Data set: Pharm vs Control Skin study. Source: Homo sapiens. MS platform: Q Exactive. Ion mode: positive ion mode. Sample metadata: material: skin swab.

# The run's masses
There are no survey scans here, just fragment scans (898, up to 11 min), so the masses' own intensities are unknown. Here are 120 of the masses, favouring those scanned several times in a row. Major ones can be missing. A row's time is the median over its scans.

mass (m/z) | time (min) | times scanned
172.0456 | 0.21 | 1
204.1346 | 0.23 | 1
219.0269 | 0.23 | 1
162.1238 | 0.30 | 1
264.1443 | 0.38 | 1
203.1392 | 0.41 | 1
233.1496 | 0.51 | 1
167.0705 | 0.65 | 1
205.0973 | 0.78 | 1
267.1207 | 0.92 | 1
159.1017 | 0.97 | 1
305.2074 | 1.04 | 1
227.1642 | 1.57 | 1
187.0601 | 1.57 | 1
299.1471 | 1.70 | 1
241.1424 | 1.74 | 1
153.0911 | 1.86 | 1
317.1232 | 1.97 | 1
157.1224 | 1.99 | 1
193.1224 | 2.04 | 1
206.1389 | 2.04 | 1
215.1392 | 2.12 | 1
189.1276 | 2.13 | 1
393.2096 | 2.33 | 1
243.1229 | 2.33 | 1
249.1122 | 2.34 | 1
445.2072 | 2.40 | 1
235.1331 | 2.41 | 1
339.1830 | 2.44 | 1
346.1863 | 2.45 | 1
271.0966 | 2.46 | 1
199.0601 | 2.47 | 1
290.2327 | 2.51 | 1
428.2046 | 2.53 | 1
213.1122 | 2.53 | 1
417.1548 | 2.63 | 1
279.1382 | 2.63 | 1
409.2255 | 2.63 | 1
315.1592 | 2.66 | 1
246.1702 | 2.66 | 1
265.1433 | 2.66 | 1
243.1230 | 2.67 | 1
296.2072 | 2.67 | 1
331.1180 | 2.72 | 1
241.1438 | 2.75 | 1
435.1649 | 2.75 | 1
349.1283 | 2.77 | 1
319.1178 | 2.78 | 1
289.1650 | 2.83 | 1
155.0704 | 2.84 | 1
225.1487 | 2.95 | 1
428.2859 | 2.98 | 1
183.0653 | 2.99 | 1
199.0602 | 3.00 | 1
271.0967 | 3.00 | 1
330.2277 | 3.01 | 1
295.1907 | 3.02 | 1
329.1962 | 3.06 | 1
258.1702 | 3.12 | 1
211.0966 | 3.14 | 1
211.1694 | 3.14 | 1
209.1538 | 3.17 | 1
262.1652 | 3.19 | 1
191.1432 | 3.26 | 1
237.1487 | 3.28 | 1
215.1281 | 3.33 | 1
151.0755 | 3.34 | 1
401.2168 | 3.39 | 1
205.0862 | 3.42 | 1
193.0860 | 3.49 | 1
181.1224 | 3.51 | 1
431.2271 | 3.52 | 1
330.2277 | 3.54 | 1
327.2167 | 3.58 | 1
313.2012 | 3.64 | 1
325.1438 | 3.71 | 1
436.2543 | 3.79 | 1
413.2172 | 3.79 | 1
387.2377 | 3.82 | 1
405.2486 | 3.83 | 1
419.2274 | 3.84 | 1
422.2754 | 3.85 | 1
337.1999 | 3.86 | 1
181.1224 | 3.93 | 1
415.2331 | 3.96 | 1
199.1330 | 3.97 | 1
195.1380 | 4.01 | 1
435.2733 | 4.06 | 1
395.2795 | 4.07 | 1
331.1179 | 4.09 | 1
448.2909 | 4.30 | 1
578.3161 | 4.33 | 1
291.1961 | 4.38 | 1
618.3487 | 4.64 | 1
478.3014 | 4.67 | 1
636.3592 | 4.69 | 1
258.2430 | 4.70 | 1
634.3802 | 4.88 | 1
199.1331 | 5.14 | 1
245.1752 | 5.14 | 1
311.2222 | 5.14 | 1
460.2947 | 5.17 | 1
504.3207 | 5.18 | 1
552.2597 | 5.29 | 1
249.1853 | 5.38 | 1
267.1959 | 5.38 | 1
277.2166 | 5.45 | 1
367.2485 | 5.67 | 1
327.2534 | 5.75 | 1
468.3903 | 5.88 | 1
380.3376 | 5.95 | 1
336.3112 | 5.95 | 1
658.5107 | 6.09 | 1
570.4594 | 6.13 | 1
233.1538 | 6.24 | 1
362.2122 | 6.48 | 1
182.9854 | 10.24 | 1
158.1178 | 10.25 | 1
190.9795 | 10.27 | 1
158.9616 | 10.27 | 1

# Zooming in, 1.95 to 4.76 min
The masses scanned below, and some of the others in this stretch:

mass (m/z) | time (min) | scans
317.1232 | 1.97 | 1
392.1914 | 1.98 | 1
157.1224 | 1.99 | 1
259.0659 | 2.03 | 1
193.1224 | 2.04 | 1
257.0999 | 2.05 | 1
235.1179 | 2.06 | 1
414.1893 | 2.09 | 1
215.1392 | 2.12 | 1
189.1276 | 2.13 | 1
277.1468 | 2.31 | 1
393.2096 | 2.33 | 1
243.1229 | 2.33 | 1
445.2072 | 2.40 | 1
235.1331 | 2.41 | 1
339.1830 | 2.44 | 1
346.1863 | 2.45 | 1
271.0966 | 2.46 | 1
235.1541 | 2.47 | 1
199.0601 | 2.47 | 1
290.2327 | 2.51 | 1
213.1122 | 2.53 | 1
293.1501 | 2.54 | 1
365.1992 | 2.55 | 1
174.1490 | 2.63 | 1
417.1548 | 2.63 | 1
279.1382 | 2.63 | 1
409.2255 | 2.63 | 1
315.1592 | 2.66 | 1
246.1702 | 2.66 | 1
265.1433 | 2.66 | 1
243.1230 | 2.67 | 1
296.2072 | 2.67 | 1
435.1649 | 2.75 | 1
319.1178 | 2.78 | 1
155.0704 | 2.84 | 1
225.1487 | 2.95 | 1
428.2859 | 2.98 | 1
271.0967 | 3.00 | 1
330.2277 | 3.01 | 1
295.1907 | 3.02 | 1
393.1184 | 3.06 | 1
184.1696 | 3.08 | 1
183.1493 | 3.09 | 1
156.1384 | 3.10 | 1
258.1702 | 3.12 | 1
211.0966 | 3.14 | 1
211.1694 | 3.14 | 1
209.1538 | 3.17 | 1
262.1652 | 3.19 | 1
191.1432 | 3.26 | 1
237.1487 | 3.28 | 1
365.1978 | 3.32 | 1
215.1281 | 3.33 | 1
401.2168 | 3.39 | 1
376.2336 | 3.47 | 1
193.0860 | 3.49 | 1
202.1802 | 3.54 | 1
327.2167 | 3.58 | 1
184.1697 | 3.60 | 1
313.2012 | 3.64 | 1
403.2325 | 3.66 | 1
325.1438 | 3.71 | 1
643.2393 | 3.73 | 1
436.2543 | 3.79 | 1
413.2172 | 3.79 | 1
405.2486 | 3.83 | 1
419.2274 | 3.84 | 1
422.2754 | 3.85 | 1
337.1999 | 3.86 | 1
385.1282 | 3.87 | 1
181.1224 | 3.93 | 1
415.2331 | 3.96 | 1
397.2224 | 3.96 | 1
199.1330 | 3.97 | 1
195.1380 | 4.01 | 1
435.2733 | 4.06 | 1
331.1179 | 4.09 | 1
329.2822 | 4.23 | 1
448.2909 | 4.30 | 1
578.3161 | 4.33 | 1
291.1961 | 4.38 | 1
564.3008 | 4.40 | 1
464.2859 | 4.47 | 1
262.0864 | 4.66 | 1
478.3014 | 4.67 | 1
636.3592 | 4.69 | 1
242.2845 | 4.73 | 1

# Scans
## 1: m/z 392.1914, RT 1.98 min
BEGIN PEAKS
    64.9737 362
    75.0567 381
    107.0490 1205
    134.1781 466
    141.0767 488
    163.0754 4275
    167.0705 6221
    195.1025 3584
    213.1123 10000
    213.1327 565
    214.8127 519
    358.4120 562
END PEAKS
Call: [M+NH4]+ of C17H26O9; a weak lead is Dihydrosyringin, COc1cc(CCCO)cc(OC)c1OC1OC(CO)C(O)C(O)C1O or something close to it. Estimated probability 0.58.
Peak formulas, by exact mass: m/z 107.0490 C7H7O+ | m/z 163.0754 C10H11O2+ | m/z 167.0705 C9H11O3+ | m/z 195.1025 C11H15O3+ | m/z 213.1123 C11H17O4+

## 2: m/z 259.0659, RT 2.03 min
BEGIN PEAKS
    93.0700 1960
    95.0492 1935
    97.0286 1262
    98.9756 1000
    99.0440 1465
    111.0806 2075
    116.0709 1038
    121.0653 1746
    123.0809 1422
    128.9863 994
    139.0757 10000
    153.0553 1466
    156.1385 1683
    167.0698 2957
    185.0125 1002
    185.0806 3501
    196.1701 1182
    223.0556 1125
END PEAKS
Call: Small ions: 121.0653 C8H9O+. No formula scored well. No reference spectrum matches.

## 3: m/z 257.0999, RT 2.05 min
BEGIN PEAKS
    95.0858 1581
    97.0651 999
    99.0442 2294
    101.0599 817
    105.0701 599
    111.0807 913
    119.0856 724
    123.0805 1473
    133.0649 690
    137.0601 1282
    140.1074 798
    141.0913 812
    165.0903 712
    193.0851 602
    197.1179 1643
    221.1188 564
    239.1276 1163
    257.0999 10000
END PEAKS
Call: Ion C10H18NaO6+, likely [M+Na]+ of C10H18O6; structure open. This ion alone may not settle the call. Estimated probability 0.93.
Peak formulas, by exact mass: m/z 95.0858 C7H11+ | m/z 97.0651 C6H9O+ | m/z 99.0442 C5H7O2+ | m/z 101.0599 C5H9O2+ | m/z 105.0701 C8H9+ | m/z 111.0807 C7H11O+ | m/z 119.0856 C9H11+ | m/z 123.0805 C8H11O+ | m/z 133.0649 C9H9O+ | m/z 137.0601 C8H9O2+ | m/z 141.0913 C8H13O2+ | m/z 165.0903 C10H13O2+ | m/z 257.0999 precursor

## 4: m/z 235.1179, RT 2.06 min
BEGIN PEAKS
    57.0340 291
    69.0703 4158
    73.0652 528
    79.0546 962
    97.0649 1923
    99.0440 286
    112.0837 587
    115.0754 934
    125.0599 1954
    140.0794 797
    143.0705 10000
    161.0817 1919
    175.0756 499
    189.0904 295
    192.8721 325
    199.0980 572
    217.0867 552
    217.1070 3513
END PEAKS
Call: Elutes with scan 3, and the two masses fit one molecule, C10H18O6, as [M+Na]+ there and [M+H]+ here. The ion is then C10H19O6+.
Ranked candidates for C10H18O6 [M+H]+: 0.12 7-(2,3-dihydroxypropoxy)-7-oxoheptanoic acid, O=C(O)CCCCCC(=O)OCC(O)CO (in silico) | 0.05 O=C(O)CCCCCC(=O)OC(CO)CO (in silico) | 0.03 CC(CC(C)C(=O)OC(CO)CO)C(=O)O | 0.80 something else
Peak formulas, by exact mass: m/z 69.0703 C5H9+ | m/z 73.0652 C4H9O+ | m/z 79.0546 C6H7+ | m/z 97.0649 C6H9O+ | m/z 115.0754 C6H11O2+ | m/z 125.0599 C7H9O2+ | m/z 143.0705 C7H11O3+ loss of C3H8O3 | m/z 161.0817 C7H13O4+ loss of C3H6O2 | m/z 217.1070 C10H17O5+ loss of H2O

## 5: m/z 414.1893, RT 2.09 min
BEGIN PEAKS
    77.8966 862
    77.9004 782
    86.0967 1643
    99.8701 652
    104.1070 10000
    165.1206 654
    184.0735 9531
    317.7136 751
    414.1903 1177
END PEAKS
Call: A weak lead: LPC 8:1;O2, C16H32NO9P, [M+H]+. Estimated probability 0.67.
Peak formulas, by exact mass: m/z 86.0967 C5H12N+ | m/z 104.1070 C5H14NO+ | m/z 184.0735 C5H15NO4P+ | m/z 414.1903 precursor

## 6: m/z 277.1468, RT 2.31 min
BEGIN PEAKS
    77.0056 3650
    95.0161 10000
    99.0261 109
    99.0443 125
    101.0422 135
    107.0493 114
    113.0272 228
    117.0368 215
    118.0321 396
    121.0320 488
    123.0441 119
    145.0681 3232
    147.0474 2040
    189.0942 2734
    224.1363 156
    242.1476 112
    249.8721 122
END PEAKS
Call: Tentative formulas, best first: C13H25O4S+ 0.77. Top candidate: [M+H]+ of C13H24O4S. Assuming C13H25O4S+: fragments: 189.0942 C9H17O2S+, 147.0474 C6H11O2S+, 145.0681 C7H13OS+, 121.0320 C4H9O2S+, 95.0161 C2H7O2S+, 77.0056 C2H5OS+. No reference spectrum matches.

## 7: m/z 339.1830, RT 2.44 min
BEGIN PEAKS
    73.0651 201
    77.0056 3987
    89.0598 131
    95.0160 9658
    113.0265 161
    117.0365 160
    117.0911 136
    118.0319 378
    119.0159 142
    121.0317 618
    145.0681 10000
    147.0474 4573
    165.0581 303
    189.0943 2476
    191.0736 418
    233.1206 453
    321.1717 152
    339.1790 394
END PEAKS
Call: Tentative formulas, best first: C15H31O6S+ 0.15. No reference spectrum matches.

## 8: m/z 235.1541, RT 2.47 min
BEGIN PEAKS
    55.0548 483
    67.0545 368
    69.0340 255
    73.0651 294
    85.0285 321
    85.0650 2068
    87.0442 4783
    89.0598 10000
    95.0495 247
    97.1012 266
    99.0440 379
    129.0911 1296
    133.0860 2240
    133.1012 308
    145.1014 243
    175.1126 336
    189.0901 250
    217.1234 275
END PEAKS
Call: Ion C11H23O5+, likely [M+H]+ of C11H22O5; structure open. Estimated probability 0.96.
Ranked candidates for C11H22O5 [M+H]+: 0.38 2-[2-[2-(2-prop-2-enoxyethoxy)ethoxy]ethoxy]ethanol, C=CCOCCOCCOCCOCCO | 0.12 2-[2-[2-(2-prop-1-en-2-yloxyethoxy)ethoxy]ethoxy]ethanol, C=C(C)OCCOCCOCCOCCO | 0.50 something else
Peak formulas, by exact mass: m/z 55.0548 C4H7+ | m/z 85.0650 C5H9O+ | m/z 87.0442 C4H7O2+ | m/z 89.0598 C4H9O2+ | m/z 129.0911 C7H13O2+ | m/z 133.0860 C6H13O3+

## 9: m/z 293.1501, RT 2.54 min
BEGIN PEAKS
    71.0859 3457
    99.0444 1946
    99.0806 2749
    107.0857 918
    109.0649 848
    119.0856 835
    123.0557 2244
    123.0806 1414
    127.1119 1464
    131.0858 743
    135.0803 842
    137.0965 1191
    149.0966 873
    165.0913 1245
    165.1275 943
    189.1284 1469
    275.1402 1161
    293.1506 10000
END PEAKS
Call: Best ion formula, uncertain: C15H21N2O4+. Estimated probability 0.87.
Peak formulas, by exact mass: m/z 71.0859 C5H11+ | m/z 99.0444 C5H7O2+ | m/z 99.0806 C6H11O+ | m/z 107.0857 C8H11+ | m/z 109.0649 C7H9O+ | m/z 119.0856 C9H11+ | m/z 123.0557 C6H7N2O+ | m/z 123.0806 C8H11O+ | m/z 127.1119 C8H15O+ | m/z 131.0858 C10H11+ | m/z 135.0803 C9H11O+ | m/z 137.0965 C9H13O+ | m/z 149.0966 C10H13O+ | m/z 165.0913 C10H13O2+ | m/z 165.1275 C11H17O+ | m/z 189.1284 C13H17O+ | m/z 275.1402 C15H19N2O3+ loss of H2O | m/z 293.1506 precursor

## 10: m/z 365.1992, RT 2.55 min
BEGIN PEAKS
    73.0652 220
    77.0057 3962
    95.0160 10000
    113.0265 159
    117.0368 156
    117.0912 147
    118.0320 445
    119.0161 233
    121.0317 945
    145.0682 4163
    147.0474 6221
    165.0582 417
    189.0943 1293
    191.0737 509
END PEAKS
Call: Tentative formulas, best first: C17H33O6S+ 0.43. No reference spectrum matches.

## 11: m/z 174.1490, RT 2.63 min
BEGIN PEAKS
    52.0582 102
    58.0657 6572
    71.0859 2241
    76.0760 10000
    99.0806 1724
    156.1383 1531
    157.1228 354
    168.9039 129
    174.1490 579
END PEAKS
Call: Ion C9H20NO2+, likely [M+H]+ of C9H19NO2; structure open. Estimated probability 0.99. Likely class: Fatty Acyls.
Ranked candidates for C9H19NO2 [M+H]+: 0.07 N-(2-hydroxypropyl)hexanamide, CCCCCC(=O)NCC(C)O | 0.05 N-(3-hydroxypropyl)hexanamide, CCCCCC(=O)NCCCO | 0.88 something else
Peak formulas, by exact mass: m/z 58.0657 C3H8N+ | m/z 71.0859 C5H11+ | m/z 76.0760 C3H10NO+ loss of C6H10O | m/z 99.0806 C6H11O+ loss of C3H9NO | m/z 156.1383 C9H18NO+ loss of H2O | m/z 174.1490 precursor

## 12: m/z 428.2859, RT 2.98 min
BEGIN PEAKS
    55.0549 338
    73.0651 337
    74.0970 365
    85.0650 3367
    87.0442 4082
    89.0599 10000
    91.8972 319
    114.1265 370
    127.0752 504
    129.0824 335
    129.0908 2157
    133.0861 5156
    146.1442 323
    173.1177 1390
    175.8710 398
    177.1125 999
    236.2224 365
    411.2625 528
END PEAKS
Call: [M+NH4]+ of C19H38O9; best candidate, uncertain: C=CCOCCOCCOCCOCCOCCOCCOCCOCCO. Estimated probability 0.61.
Ranked candidates for C19H38O9 [M+NH4]+: 0.61 C=CCOCCOCCOCCOCCOCCOCCOCCOCCO | 0.05 C=C(C)OCCOCCOCCOCCOCCOCCOCCOCCO | 0.34 something else
Peak formulas, by exact mass: m/z 85.0650 C5H9O+ | m/z 87.0442 C4H7O2+ | m/z 89.0599 C4H9O2+ | m/z 127.0752 C7H11O2+ | m/z 129.0908 C7H13O2+ | m/z 133.0861 C6H13O3+ | m/z 173.1177 C9H17O3+ | m/z 177.1125 C8H17O4+

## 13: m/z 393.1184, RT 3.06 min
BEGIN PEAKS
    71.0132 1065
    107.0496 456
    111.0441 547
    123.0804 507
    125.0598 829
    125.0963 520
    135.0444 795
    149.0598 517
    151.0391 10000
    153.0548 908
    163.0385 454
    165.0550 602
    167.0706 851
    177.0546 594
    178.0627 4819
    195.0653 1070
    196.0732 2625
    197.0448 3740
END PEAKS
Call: Ion C19H21O9+, likely [M+H]+ of C19H20O9; structure open. Estimated probability 0.78.
Ranked candidates for C19H20O9 [M+H]+: 0.18 COc1cc(C(=O)C(CO)Oc2c(OC)cc(C(=O)O)cc2OC)ccc1O (in silico) | 0.82 something else
Peak formulas, by exact mass: m/z 71.0132 C3H3O2+ | m/z 107.0496 C7H7O+ | m/z 111.0441 C6H7O2+ | m/z 123.0804 C8H11O+ | m/z 125.0598 C7H9O2+ | m/z 125.0963 C8H13O+ | m/z 135.0444 C8H7O2+ | m/z 149.0598 C9H9O2+ | m/z 151.0391 C8H7O3+ | m/z 153.0548 C8H9O3+ | m/z 163.0385 C9H7O3+ | m/z 165.0550 C9H9O3+ | m/z 167.0706 C9H11O3+ | m/z 177.0546 C10H9O3+ | m/z 178.0627 C10H10O3+• | m/z 195.0653 C10H11O4+ | m/z 196.0732 C10H12O4+• | m/z 197.0448 C9H9O5+

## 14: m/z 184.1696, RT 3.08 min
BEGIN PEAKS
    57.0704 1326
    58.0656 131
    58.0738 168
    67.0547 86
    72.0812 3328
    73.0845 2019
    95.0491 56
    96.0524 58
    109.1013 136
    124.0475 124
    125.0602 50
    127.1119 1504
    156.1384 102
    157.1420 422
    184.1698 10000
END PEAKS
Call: Composition C11H22NO+; not identified further. Estimated probability 1.00.
Ranked candidates for C11H21NO [M+H]+: 0.12 N-cyclopropyloctanamide, CCCCCCCC(=O)NC1CC1 | 0.88 something else
Peak formulas, by exact mass: m/z 57.0704 C4H9+ | m/z 72.0812 C4H10N+ | m/z 109.1013 C8H13+ loss of C3H9NO | m/z 127.1119 C8H15O+ loss of C3H7N | m/z 184.1698 precursor

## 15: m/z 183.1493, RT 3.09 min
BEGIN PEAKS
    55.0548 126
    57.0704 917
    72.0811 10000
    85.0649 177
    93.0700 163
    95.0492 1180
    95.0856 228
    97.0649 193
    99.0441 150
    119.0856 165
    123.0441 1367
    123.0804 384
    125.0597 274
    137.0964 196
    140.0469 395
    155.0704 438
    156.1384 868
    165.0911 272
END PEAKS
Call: Composition C10H19N2O+; not identified further. Estimated probability 1.00.
Peak formulas, by exact mass: m/z 57.0704 C4H9+ | m/z 72.0811 C4H10N+ | m/z 95.0492 C6H7O+ loss of C4H12N2 | m/z 156.1384 C9H18NO+ loss of HCN

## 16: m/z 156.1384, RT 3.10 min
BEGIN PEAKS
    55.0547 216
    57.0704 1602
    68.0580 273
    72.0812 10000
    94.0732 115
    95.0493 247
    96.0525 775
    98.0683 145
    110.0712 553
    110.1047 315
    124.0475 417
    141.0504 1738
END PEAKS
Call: Composition C9H18NO+; not identified further. Estimated probability 1.00.
Peak formulas, by exact mass: m/z 57.0704 C4H9+ loss of C5H9NO | m/z 72.0812 C4H10N+ loss of C5H8O

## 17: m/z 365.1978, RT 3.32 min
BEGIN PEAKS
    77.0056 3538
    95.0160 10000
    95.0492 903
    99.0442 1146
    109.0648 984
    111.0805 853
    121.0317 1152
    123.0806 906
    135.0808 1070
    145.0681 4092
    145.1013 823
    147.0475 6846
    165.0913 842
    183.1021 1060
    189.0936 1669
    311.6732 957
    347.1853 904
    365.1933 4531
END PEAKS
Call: Small ions: 165.0913 C10H13O2+, 145.1013 C11H13+, 135.0808 C9H11O+, 123.0806 C8H11O+, 111.0805 C7H11O+, 109.0648 C7H9O+, 99.0442 C5H7O2+, 95.0492 C6H7O+. No formula scored well. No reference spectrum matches.

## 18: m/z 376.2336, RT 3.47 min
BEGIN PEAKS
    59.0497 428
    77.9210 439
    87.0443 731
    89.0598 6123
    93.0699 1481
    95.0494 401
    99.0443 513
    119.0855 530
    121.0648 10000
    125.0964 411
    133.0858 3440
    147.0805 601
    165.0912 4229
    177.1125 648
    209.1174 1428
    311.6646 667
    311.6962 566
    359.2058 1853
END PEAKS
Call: [M+NH4]+ of C18H30O7, probably OCCOCCOCCOCCOCCOCCOc1ccccc1. Estimated probability 0.77.
Ranked candidates for C18H30O7 [M+NH4]+: 0.77 OCCOCCOCCOCCOCCOCCOc1ccccc1 | 0.23 something else
Peak formulas, by exact mass: m/z 59.0497 C3H7O+ | m/z 87.0443 C4H7O2+ | m/z 89.0598 C4H9O2+ from *CCOCCO | m/z 93.0699 C7H9+ | m/z 95.0494 C6H7O+ from *Oc1ccccc1 | m/z 99.0443 C5H7O2+ | m/z 119.0855 C9H11+ | m/z 121.0648 C8H9O+ from *CCOc1ccccc1 | m/z 125.0964 C8H13O+ | m/z 133.0858 C6H13O3+ from *CCOCCOCCO | m/z 147.0805 C10H11O+ | m/z 165.0912 C10H13O2+ from *CCOCCOc1ccccc1 | m/z 177.1125 C8H17O4+ from *CCOCCOCCOCCO

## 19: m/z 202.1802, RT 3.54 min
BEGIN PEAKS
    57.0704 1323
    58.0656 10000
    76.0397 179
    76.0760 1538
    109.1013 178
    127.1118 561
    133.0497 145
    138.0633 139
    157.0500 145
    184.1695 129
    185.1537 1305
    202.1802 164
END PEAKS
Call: Composition C11H24NO2+; not identified further. Estimated probability 1.00.
Peak formulas, by exact mass: m/z 57.0704 C4H9+ | m/z 58.0656 C3H8N+ | m/z 76.0760 C3H10NO+ | m/z 127.1118 C8H15O+ loss of C3H9NO | m/z 185.1537 C11H21O2+ loss of NH3 | m/z 202.1802 precursor

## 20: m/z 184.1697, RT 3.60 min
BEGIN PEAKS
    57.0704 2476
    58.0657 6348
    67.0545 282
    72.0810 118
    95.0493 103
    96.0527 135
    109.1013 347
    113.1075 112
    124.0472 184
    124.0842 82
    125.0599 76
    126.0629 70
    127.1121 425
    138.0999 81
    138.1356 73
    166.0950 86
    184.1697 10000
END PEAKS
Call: Ion C11H22NO+, likely [M+H]+ of C11H21NO; structure open. Estimated probability 0.93.
Peak formulas, by exact mass: m/z 57.0704 C4H9+ | m/z 58.0657 C3H8N+ | m/z 67.0545 C5H7+ | m/z 109.1013 C8H13+ loss of C3H9NO | m/z 127.1121 C8H15O+ loss of C3H7N | m/z 184.1697 precursor

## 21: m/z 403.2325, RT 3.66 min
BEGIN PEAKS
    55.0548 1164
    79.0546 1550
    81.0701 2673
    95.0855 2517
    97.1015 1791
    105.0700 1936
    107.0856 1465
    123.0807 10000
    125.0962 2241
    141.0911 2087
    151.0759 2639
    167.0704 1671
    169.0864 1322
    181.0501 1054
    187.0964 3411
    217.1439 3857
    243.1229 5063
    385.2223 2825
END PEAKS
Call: Best ion formula, uncertain: C20H35O8+. This ion alone may not settle the call. Estimated probability 0.64.
Peak formulas, by exact mass: m/z 55.0548 C4H7+ | m/z 79.0546 C6H7+ | m/z 81.0701 C6H9+ | m/z 95.0855 C7H11+ | m/z 97.1015 C7H13+ | m/z 105.0700 C8H9+ | m/z 107.0856 C8H11+ | m/z 123.0807 C8H11O+ | m/z 125.0962 C8H13O+ | m/z 141.0911 C8H13O2+ | m/z 151.0759 C9H11O2+ | m/z 167.0704 C9H11O3+ | m/z 169.0864 C9H13O3+ | m/z 181.0501 C9H9O4+ | m/z 187.0964 C9H15O4+ | m/z 217.1439 C11H21O4+ | m/z 243.1229 C12H19O5+ | m/z 385.2223 C20H33O7+ loss of H2O

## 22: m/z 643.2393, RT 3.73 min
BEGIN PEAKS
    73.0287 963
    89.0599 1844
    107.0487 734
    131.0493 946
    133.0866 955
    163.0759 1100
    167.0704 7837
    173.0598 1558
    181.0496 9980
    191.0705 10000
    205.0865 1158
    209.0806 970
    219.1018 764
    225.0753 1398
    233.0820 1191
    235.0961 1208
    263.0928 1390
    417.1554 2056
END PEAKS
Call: Formula C33H38O13, ion [M+H]+. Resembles HDPP-syringaresinol (COc1cc(C(=O)C(CO)Oc2c(OC)cc(C3OCC4C(c5cc(OC)c(O)c(OC)c5)OCC34)cc2OC)cc(OC)c1O) but not peak for peak; possibly an isomer.
Peak formulas, by exact mass: m/z 107.0487 C7H7O+ | m/z 131.0493 C9H7O+ | m/z 163.0759 C10H11O2+ | m/z 167.0704 C9H11O3+ | m/z 173.0598 C11H9O2+ | m/z 181.0496 C9H9O4+ | m/z 191.0705 C11H11O3+ | m/z 205.0865 C12H13O3+ | m/z 209.0806 C11H13O4+ | m/z 219.1018 C13H15O3+ | m/z 225.0753 C11H13O5+ | m/z 233.0820 C13H13O4+ | m/z 235.0961 C13H15O4+ | m/z 417.1554 C22H25O8+

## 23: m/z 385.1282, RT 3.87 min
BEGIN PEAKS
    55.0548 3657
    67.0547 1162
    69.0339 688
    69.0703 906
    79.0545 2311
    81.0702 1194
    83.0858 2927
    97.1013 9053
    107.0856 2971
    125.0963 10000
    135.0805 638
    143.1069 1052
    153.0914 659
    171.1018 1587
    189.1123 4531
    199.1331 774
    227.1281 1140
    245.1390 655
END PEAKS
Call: Tentative formulas, best first: C21H21O7+ 0.85. Top candidate: [M+H]+ of C21H20O7. Assuming C21H21O7+: assigned product ions: 171.1018 C9H15O3+, 153.0914 C9H13O2+, 135.0805 C9H11O+, 125.0963 C8H13O+, 107.0856 C8H11+, 97.1013 C7H13+, 83.0858 C6H11+, 81.0702 C6H9+, 79.0545 C6H7+, 69.0703 C5H9+, 69.0339 C4H5O+, 67.0547 C5H7+, 55.0548 C4H7+. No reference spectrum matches.

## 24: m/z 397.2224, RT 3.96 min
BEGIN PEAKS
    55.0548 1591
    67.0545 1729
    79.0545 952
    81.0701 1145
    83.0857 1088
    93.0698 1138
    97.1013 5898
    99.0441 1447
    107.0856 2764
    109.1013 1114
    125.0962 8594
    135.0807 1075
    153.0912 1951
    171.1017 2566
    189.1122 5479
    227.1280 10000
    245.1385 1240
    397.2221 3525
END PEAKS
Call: Composition C21H33O7+; not identified further. This ion alone may not settle the call. Estimated probability 0.91.
Peak formulas, by exact mass: m/z 55.0548 C4H7+ | m/z 67.0545 C5H7+ | m/z 79.0545 C6H7+ | m/z 81.0701 C6H9+ | m/z 83.0857 C6H11+ | m/z 93.0698 C7H9+ | m/z 97.1013 C7H13+ | m/z 99.0441 C5H7O2+ | m/z 107.0856 C8H11+ | m/z 109.1013 C8H13+ | m/z 125.0962 C8H13O+ | m/z 135.0807 C9H11O+ | m/z 153.0912 C9H13O2+ | m/z 171.1017 C9H15O3+ | m/z 189.1122 C9H17O4+ | m/z 227.1280 C12H19O4+ | m/z 245.1385 C12H21O5+ | m/z 397.2221 precursor

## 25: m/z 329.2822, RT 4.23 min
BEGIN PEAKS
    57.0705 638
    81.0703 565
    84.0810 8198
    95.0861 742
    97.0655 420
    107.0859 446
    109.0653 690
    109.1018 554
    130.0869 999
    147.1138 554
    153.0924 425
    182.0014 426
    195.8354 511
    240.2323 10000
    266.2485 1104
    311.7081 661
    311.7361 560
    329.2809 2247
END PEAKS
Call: Best ion formula, uncertain: C18H37N2O3+. Estimated probability 0.79.
Peak formulas, by exact mass: m/z 57.0705 C4H9+ | m/z 81.0703 C6H9+ | m/z 84.0810 C5H10N+ | m/z 95.0861 C7H11+ | m/z 97.0655 C6H9O+ | m/z 107.0859 C8H11+ | m/z 109.0653 C7H9O+ | m/z 109.1018 C8H13+ | m/z 130.0869 C6H12NO2+ | m/z 147.1138 C6H15N2O2+ | m/z 240.2323 C15H30NO+ loss of C3H7NO2 | m/z 266.2485 C17H32NO+ loss of CH5NO2 | m/z 329.2809 precursor

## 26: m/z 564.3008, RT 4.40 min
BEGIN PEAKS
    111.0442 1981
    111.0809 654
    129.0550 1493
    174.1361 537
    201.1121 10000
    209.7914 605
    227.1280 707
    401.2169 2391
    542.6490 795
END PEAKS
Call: Ion C26H46NO12+, likely [M+NH4]+ of C26H42O12; structure open. Estimated probability 0.91.
Peak formulas, by exact mass: m/z 111.0442 C6H7O2+ | m/z 111.0809 C7H11O+ | m/z 129.0550 C6H9O3+ | m/z 201.1121 C10H17O4+ | m/z 227.1280 C12H19O4+ | m/z 401.2169 C20H33O8+

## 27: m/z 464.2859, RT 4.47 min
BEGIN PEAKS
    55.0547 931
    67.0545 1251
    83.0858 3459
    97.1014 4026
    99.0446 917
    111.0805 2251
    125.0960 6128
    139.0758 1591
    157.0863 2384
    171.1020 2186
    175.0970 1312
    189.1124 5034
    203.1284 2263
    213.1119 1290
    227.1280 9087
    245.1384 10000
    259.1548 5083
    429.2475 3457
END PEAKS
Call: Ion C22H42NO9+, likely [M+NH4]+ of C22H38O9; structure open. Estimated probability 0.96.
Ranked candidates for C22H38O9 [M+NH4]+: 0.05 COC(=O)CCCCCCCC(=O)OCC(O)COC(=O)CCCCCCCC(=O)O (in silico) | 0.04 COC(=O)CCCCCCCC(=O)OC(CO)COC(=O)CCCCCCCC(=O)O (in silico) | 0.04 COC(=O)CCCCCCCC(=O)OCC(CO)OC(=O)CCCCCCCC(=O)O (in silico) | 0.87 something else
Peak formulas, by exact mass: m/z 55.0547 C4H7+ | m/z 67.0545 C5H7+ | m/z 83.0858 C6H11+ | m/z 97.1014 C7H13+ | m/z 99.0446 C5H7O2+ | m/z 111.0805 C7H11O+ | m/z 125.0960 C8H13O+ | m/z 139.0758 C8H11O2+ | m/z 157.0863 C8H13O3+ | m/z 171.1020 C9H15O3+ | m/z 175.0970 C8H15O4+ | m/z 189.1124 C9H17O4+ | m/z 203.1284 C10H19O4+ | m/z 213.1119 C11H17O4+ | m/z 227.1280 C12H19O4+ | m/z 245.1384 C12H21O5+ | m/z 259.1548 C13H23O5+

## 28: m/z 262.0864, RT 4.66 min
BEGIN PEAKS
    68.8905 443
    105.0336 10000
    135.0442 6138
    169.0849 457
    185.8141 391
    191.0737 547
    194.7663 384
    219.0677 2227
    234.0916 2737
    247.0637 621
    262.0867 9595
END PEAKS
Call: Composition C17H12NO2+; not identified further. Estimated probability 1.00.
Peak formulas, by exact mass: m/z 105.0336 C7H5O+ | m/z 135.0442 C8H7O2+ | m/z 219.0677 C15H9NO+• | m/z 234.0916 C16H12NO+ loss of CO | m/z 262.0867 precursor

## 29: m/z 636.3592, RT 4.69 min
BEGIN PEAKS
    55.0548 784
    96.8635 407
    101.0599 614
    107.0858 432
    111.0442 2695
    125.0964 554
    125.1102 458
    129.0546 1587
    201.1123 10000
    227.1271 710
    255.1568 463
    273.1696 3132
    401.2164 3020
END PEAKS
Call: Ion C30H54NO13+, likely [M+NH4]+ of C30H50O13; structure open. Estimated probability 0.96.
Peak formulas, by exact mass: m/z 55.0548 C4H7+ | m/z 101.0599 C5H9O2+ | m/z 107.0858 C8H11+ | m/z 111.0442 C6H7O2+ | m/z 125.0964 C8H13O+ | m/z 129.0546 C6H9O3+ | m/z 201.1123 C10H17O4+ | m/z 227.1271 C12H19O4+ | m/z 273.1696 C14H25O5+ | m/z 401.2164 C20H33O8+

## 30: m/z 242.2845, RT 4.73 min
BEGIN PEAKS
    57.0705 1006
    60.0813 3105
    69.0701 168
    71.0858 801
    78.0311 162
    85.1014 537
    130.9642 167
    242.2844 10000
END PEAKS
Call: Composition C16H36N+; not identified further. Estimated probability 1.00.
Ranked candidates for C16H36N [M]+: 0.48 trimethyl(tridecyl)azanium, CCCCCCCCCCCCC[N+](C)(C)C | 0.52 something else
Peak formulas, by exact mass: m/z 57.0705 C4H9+ | m/z 60.0813 C3H10N+ | m/z 69.0701 C5H9+ | m/z 71.0858 C5H11+ | m/z 85.1014 C6H13+ | m/z 242.2844 precursor

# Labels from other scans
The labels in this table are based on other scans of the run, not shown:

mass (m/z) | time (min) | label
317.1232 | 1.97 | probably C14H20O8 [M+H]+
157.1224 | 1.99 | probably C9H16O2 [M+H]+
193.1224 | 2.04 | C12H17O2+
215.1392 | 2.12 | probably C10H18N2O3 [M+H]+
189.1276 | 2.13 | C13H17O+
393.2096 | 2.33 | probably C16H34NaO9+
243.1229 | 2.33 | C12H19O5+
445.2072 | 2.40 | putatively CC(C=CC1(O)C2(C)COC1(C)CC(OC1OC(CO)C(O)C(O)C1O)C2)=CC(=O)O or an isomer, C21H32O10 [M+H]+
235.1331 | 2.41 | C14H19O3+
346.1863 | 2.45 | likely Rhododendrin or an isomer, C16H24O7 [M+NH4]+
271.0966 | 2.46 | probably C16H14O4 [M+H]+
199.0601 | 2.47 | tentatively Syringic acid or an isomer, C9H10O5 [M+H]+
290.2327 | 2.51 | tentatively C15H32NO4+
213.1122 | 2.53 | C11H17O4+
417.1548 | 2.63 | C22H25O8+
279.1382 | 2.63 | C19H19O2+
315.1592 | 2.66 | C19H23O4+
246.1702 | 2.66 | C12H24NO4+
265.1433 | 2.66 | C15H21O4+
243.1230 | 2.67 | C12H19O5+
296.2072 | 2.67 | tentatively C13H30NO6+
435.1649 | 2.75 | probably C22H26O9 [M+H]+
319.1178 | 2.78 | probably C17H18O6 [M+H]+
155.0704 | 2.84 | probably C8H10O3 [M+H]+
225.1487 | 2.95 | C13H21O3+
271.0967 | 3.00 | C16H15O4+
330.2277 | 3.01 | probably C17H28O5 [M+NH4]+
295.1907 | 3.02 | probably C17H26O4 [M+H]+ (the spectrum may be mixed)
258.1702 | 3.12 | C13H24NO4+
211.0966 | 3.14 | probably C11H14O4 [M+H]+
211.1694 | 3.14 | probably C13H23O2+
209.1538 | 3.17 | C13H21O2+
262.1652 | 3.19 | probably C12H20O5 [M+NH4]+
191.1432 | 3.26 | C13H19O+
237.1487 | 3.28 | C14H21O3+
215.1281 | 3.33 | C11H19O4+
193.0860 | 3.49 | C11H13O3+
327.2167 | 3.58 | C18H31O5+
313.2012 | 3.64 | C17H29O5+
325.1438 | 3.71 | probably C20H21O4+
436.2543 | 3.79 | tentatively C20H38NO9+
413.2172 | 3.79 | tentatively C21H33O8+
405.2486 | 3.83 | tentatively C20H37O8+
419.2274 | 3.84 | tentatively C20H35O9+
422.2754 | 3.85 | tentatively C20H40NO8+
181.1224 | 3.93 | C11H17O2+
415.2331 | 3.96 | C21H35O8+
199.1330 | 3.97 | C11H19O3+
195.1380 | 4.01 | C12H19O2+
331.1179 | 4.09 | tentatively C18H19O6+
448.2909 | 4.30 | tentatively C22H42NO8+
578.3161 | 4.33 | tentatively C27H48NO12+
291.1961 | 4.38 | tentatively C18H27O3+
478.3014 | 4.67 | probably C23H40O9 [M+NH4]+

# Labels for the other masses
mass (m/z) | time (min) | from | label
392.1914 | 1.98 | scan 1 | tentatively Dihydrosyringin or an isomer, C17H26O9 [M+NH4]+
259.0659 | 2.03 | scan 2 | unassigned
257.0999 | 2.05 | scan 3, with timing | probably [M+Na]+ of the molecule that gives 235.1179 (C10H18O6)
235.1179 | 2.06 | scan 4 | probably C10H18O6 [M+H]+
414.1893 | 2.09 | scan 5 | tentatively LPC 8:1;O2, C16H32NO9P [M+H]+
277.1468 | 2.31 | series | probably an ethoxylated polymer, one of a series 44.026 Da apart in neutral mass
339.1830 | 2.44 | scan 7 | unassigned
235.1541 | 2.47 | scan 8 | probably C11H22O5 [M+H]+
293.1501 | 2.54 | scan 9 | tentatively C15H21N2O4+
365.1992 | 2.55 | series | probably an ethoxylated polymer, one of a series 44.026 Da apart in neutral mass
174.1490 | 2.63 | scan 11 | probably C9H19NO2 [M+H]+
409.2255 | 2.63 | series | probably an ethoxylated polymer, one of a series 44.026 Da apart in neutral mass
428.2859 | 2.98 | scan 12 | tentatively C=CCOCCOCCOCCOCCOCCOCCOCCOCCO, C19H38O9 [M+NH4]+, usually a lab contaminant
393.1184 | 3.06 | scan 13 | probably C19H20O9 [M+H]+
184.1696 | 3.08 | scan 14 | C11H22NO+
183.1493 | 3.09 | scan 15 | C10H19N2O+
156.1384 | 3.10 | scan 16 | C9H18NO+
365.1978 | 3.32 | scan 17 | unassigned
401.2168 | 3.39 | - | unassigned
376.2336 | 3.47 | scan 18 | likely OCCOCCOCCOCCOCCOCCOc1ccccc1, C18H30O7 [M+NH4]+, usually a lab contaminant
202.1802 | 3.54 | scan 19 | C11H24NO2+
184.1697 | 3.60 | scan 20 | probably C11H21NO [M+H]+
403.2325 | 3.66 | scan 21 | tentatively C20H35O8+
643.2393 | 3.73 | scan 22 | tentatively HDPP-syringaresinol or an isomer, C33H38O13 [M+H]+
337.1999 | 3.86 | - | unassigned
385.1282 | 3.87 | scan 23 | unassigned
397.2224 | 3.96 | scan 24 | probably C21H33O7+
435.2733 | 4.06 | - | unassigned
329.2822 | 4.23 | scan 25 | tentatively C18H37N2O3+
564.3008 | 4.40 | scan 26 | probably C26H42O12 [M+NH4]+
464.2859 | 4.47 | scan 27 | probably C22H38O9 [M+NH4]+
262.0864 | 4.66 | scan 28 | C17H12NO2+
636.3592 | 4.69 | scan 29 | probably C30H50O13 [M+NH4]+
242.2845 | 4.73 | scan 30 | C16H36N+

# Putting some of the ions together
- At 2.06 min, 2 masses probably come from one molecule, C10H18O6: 235.1179 [M+H]+ and 257.0999 [M+Na]+.